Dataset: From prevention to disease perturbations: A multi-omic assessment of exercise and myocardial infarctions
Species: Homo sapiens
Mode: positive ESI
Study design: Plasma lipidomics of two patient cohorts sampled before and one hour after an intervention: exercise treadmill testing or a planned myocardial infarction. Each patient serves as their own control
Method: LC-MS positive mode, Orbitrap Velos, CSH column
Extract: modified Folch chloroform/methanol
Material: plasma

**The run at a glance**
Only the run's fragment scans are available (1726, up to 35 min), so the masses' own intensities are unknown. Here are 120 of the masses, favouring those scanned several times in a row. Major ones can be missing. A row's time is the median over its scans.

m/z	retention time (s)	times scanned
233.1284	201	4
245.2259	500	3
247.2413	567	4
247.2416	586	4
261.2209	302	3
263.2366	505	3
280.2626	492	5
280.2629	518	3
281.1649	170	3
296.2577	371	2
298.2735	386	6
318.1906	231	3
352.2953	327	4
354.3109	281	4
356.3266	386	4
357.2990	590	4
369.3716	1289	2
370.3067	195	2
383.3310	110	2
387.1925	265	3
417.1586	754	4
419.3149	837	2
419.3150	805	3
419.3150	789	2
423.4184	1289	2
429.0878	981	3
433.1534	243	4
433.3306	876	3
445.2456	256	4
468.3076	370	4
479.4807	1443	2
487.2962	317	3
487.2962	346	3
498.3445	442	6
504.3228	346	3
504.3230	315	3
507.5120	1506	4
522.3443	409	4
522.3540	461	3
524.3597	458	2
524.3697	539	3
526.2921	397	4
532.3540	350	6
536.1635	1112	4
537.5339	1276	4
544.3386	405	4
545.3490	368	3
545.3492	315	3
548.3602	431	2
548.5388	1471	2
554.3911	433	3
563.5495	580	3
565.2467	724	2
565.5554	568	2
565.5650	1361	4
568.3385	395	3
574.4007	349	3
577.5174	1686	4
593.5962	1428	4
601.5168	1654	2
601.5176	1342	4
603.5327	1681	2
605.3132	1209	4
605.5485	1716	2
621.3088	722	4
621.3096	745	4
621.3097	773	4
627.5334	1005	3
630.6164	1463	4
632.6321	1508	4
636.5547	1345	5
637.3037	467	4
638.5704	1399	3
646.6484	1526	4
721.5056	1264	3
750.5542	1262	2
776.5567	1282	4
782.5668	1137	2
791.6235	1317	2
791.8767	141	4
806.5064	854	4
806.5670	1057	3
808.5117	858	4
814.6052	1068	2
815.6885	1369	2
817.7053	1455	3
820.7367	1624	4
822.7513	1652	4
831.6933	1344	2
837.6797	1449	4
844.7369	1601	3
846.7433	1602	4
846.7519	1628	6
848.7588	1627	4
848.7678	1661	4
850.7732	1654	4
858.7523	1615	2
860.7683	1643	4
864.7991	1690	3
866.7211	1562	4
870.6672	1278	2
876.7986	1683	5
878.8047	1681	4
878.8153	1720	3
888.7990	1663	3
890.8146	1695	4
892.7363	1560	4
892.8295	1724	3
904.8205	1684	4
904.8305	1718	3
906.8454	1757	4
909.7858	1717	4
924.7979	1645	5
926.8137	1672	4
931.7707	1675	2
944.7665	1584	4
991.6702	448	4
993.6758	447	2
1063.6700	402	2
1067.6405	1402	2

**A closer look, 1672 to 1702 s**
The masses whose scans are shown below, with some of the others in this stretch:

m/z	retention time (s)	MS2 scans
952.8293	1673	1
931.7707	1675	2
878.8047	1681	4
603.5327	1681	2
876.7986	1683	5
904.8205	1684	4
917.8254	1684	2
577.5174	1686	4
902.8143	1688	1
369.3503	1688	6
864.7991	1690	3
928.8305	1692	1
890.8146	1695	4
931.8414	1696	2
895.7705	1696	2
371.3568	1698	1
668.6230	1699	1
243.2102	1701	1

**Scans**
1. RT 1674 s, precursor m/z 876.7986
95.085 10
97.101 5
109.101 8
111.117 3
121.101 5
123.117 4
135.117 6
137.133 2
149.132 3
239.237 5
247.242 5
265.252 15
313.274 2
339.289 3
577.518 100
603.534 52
[M+NH4]+ of TG 52:2, C55H102O6 (rule-based lipid annotation).
Assigned peaks:
95.085: C7H11+
97.101: C7H13+
109.101: C8H13+
121.101: C9H13+
123.117: C9H15+
135.117: C10H15+
239.237: C16H31O+
247.242: C18H31+
265.252: C18H33O+
577.518: C37H69O4+
603.534: C39H71O4+

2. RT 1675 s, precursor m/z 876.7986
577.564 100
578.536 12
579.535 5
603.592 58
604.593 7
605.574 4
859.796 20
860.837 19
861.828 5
The ion is C55H106NO6+. This scan alone may not settle the call.

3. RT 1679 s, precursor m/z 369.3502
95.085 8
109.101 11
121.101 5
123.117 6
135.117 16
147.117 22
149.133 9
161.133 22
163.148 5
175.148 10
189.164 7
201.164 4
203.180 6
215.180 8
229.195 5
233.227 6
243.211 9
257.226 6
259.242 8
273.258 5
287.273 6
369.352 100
The ion is C27H45+. Class: Steroids and steroid derivatives.
Assigned peaks:
95.085: C7H11+
109.101: C8H13+
121.101: C9H13+
123.117: C9H15+
135.117: C10H15+
147.117: C11H15+
149.133: C11H17+
161.133: C12H17+
163.148: C12H19+
175.148: C13H19+
189.164: C14H21+
201.164: C15H21+
203.180: C15H23+
215.180: C16H23+
229.195: C17H25+
233.227: C17H29+
243.211: C18H27+
257.226: C19H29+
259.242: C19H31+
273.258: C20H33+ loss of C7H12
287.273: C21H35+ loss of C6H10
369.352: C27H45+ (precursor)

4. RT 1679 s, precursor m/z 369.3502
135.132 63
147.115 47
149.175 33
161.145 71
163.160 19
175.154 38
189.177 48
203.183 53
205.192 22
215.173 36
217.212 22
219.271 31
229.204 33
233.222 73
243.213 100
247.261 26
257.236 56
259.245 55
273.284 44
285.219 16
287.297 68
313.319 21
Best ion formula, uncertain: C27H45+. This scan alone may not settle the call. Some main peaks are unassigned, so the spectrum may be mixed.

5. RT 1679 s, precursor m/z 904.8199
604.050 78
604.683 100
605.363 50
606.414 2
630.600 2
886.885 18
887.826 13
Best ion formula, uncertain: C57H108NO6+. The selected precursor is its M+2 isotope peak.

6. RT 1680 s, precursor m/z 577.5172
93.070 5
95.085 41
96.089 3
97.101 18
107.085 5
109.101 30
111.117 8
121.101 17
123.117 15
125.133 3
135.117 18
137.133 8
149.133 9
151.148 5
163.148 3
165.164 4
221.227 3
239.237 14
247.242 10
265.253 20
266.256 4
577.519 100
The ion is C37H69O4+. Class: Glycerolipids.
Assigned peaks:
93.070: C7H9+
95.085: C7H11+
97.101: C7H13+
107.085: C8H11+
109.101: C8H13+
111.117: C8H15+
121.101: C9H13+
123.117: C9H15+
125.133: C9H17+
135.117: C10H15+
137.133: C10H17+
149.133: C11H17+
151.148: C11H19+
163.148: C12H19+
165.164: C12H21+
221.227: C16H29+
239.237: C16H31O+
247.242: C18H31+
265.253: C18H33O+
577.519: C37H69O4+ (precursor)

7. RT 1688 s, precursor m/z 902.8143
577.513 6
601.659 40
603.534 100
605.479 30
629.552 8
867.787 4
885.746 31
Lipid: TG 54:3 (C57H104O6, [M+NH4]+).
Assigned peaks:
603.534: C39H71O4+
605.479: C37H65O6+
629.552: C41H73O4+

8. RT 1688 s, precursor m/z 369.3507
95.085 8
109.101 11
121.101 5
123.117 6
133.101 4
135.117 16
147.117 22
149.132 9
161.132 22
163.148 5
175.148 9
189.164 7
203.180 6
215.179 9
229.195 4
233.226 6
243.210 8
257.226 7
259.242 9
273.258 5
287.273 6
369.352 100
The ion is C27H45+. Class: Steroids and steroid derivatives.
Assigned peaks:
95.085: C7H11+
109.101: C8H13+
121.101: C9H13+
123.117: C9H15+
133.101: C10H13+
135.117: C10H15+
147.117: C11H15+
149.132: C11H17+
161.132: C12H17+
163.148: C12H19+
175.148: C13H19+
189.164: C14H21+
203.180: C15H23+
215.179: C16H23+
229.195: C17H25+
233.226: C17H29+
243.210: C18H27+
257.226: C19H29+
259.242: C19H31+
273.258: C20H33+ loss of C7H12
287.273: C21H35+ loss of C6H10
369.352: C27H45+ (precursor)

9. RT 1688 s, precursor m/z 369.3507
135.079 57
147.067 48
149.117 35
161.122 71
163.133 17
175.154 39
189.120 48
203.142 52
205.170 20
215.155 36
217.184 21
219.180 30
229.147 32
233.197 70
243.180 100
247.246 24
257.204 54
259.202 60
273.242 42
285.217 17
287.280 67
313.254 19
The ion is C27H45+. This scan alone may not settle the call. Some main peaks are unassigned, so the spectrum may be mixed.

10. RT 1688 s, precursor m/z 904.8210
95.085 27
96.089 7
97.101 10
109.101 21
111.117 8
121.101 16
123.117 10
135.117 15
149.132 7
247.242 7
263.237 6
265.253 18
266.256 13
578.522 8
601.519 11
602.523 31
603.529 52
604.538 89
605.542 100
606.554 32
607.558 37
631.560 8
Best ion formula, uncertain: C57H108NO6+. The selected precursor is its M+2 isotope peak.

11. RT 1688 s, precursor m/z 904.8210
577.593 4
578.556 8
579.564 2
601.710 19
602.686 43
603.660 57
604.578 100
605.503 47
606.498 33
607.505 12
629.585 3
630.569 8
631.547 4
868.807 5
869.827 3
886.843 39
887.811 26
Best ion formula, uncertain: C57H108NO6+. The selected precursor is its M+2 isotope peak.

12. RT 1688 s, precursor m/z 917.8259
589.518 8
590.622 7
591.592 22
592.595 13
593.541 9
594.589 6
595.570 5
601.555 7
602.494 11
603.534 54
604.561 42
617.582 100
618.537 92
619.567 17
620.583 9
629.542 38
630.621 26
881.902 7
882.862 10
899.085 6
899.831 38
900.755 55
Best ion formula, uncertain: C57H109N2O6+. This scan alone may not settle the call.

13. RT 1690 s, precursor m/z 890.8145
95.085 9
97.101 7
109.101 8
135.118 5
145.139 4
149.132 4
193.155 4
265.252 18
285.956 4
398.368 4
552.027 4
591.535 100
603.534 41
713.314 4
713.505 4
triacylglycerol; TG 53:2; C56H104O6; [M+NH4]+.
Assigned peaks:
95.085: C7H11+
97.101: C7H13+
109.101: C8H13+
135.118: C10H15+
149.132: C11H17+
265.252: C18H33O+
591.535: C38H71O4+
603.534: C39H71O4+

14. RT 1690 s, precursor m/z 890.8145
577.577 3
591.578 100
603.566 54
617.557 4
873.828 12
Best ion formula, uncertain: C56H108NO6+. This scan alone may not settle the call.

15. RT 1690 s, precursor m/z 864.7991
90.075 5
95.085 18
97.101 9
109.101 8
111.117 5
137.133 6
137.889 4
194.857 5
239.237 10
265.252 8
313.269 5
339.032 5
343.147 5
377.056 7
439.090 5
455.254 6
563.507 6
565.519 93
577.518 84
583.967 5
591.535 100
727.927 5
Level 3: TG 51:1 | C54H102O6 | [M+NH4]+.
Assigned peaks:
95.085: C7H11+
97.101: C7H13+
109.101: C8H13+
111.117: C8H15+
137.133: C10H17+
239.237: C16H31O+
265.252: C18H33O+
565.519: C36H69O4+
577.518: C37H69O4+
591.535: C38H71O4+

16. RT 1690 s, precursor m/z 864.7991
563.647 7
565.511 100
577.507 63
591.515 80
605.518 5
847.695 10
The ion is C54H106NO6+. This scan alone may not settle the call.

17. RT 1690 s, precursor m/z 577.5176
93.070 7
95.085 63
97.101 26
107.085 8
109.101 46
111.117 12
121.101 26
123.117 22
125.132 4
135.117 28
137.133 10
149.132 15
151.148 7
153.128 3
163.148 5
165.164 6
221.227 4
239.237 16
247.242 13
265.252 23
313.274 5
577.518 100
The ion is C37H69O4+.
Assigned peaks:
93.070: C7H9+
95.085: C7H11+
97.101: C7H13+
107.085: C8H11+
109.101: C8H13+
111.117: C8H15+
121.101: C9H13+
123.117: C9H15+
125.132: C9H17+
135.117: C10H15+
137.133: C10H17+
149.132: C11H17+
151.148: C11H19+
153.128: C10H17O+
163.148: C12H19+
165.164: C12H21+
221.227: C16H29+
239.237: C16H31O+
247.242: C18H31+
265.252: C18H33O+
313.274: C19H37O3+
577.518: C37H69O4+ (precursor)

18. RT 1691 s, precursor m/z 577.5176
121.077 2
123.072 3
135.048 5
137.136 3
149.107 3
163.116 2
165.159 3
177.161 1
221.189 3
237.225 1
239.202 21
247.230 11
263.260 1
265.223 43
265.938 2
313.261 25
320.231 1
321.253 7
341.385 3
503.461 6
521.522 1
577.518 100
Best ion formula, uncertain: C37H69O4+. This scan alone may not settle the call.

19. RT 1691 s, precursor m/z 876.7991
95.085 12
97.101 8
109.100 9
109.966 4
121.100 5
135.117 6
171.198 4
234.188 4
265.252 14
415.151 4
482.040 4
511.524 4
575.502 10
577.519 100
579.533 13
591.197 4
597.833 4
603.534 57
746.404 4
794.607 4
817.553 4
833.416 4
triacylglycerol; TG 52:2; C55H102O6; [M+NH4]+. Only the total of carbons and double bonds is known.
Assigned peaks:
95.085: C7H11+
97.101: C7H13+
109.100: C8H13+
135.117: C10H15+
265.252: C18H33O+
575.502: C37H67O4+
577.519: C37H69O4+
579.533: C37H71O4+
603.534: C39H71O4+

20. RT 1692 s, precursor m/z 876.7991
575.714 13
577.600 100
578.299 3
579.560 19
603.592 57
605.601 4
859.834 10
The ion is C55H106NO6+. This scan alone may not settle the call.

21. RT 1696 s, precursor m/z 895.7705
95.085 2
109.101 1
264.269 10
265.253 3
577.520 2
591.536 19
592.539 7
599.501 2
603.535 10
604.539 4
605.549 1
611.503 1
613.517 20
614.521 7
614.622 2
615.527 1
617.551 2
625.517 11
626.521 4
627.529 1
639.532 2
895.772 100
Elutes with scan 13, and the two masses fit one molecule, C56H104O6, as [M+NH4]+ there and [M+Na]+ here. So this ion is probably C56H104NaO6+.
Assigned peaks:
95.085: C7H11+
109.101: C8H13+
265.253: C18H33O+
577.520: C37H69O4+
591.536: C38H71O4+
603.535: C39H71O4+
611.503: C38H68NaO4+
617.551: C40H73O4+
625.517: C39H70NaO4+
627.529: C39H72NaO4+
639.532: C40H72NaO4+
895.772: C56H104NaO6+ (precursor)

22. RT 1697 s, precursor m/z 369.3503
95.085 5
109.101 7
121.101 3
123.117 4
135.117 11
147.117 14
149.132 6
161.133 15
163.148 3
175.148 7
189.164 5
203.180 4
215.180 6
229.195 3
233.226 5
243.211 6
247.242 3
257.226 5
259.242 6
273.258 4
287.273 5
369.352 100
The ion is C27H45+. Class: Steroids and steroid derivatives.
Assigned peaks:
95.085: C7H11+
109.101: C8H13+
121.101: C9H13+
123.117: C9H15+
135.117: C10H15+
147.117: C11H15+
149.132: C11H17+
161.133: C12H17+
163.148: C12H19+
175.148: C13H19+
189.164: C14H21+
203.180: C15H23+
215.180: C16H23+
229.195: C17H25+
233.226: C17H29+
243.211: C18H27+
247.242: C18H31+
257.226: C19H29+
259.242: C19H31+
273.258: C20H33+ loss of C7H12
287.273: C21H35+ loss of C6H10
369.352: C27H45+ (precursor)

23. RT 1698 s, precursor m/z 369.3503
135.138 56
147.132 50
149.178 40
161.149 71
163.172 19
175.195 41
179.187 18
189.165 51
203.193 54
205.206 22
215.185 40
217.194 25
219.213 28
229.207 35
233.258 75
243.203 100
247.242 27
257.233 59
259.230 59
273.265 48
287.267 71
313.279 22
Best ion formula, uncertain: C27H45+. This scan alone may not settle the call. Some main peaks are unassigned, so the spectrum may be mixed.

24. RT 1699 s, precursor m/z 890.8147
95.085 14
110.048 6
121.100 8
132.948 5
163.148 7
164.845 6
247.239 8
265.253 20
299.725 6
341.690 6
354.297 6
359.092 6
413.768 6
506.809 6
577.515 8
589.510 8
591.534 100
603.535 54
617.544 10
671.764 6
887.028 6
Lipid: TG 53:2 (C56H104O6, [M+NH4]+).
Assigned peaks:
95.085: C7H11+
163.148: C12H19+
265.253: C18H33O+
591.534: C38H71O4+
603.535: C39H71O4+

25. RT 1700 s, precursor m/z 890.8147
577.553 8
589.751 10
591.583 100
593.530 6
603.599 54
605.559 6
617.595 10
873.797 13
The ion is C56H108NO6+. This scan alone may not settle the call.

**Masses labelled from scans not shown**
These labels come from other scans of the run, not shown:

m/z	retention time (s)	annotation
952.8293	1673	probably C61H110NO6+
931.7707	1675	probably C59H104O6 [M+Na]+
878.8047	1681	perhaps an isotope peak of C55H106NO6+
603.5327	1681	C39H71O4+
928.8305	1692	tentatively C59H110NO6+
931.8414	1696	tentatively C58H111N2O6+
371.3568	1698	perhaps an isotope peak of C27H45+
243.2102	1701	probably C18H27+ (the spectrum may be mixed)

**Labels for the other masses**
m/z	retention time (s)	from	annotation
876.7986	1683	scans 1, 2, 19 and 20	TG 52:2, C55H102O6 [M+NH4]+
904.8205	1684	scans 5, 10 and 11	perhaps an isotope peak of C57H108NO6+
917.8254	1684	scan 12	tentatively C57H109N2O6+
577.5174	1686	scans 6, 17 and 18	C37H69O4+
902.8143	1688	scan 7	TG 54:3, C57H104O6 [M+NH4]+
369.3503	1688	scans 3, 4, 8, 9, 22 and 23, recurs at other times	C27H45+ (perhaps background, or a peak's tail)
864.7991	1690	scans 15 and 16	TG 51:1, C54H102O6 [M+NH4]+
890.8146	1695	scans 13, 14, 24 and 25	TG 53:2, C56H104O6 [M+NH4]+
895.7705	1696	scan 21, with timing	probably [M+Na]+ of the molecule that gives 890.8146 (TG 53:2)
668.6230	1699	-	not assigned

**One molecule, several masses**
- At 1695 s, 2 masses probably come from one molecule, TG 53:2 (C56H104O6): 890.8146 [M+NH4]+ and 895.7705 [M+Na]+.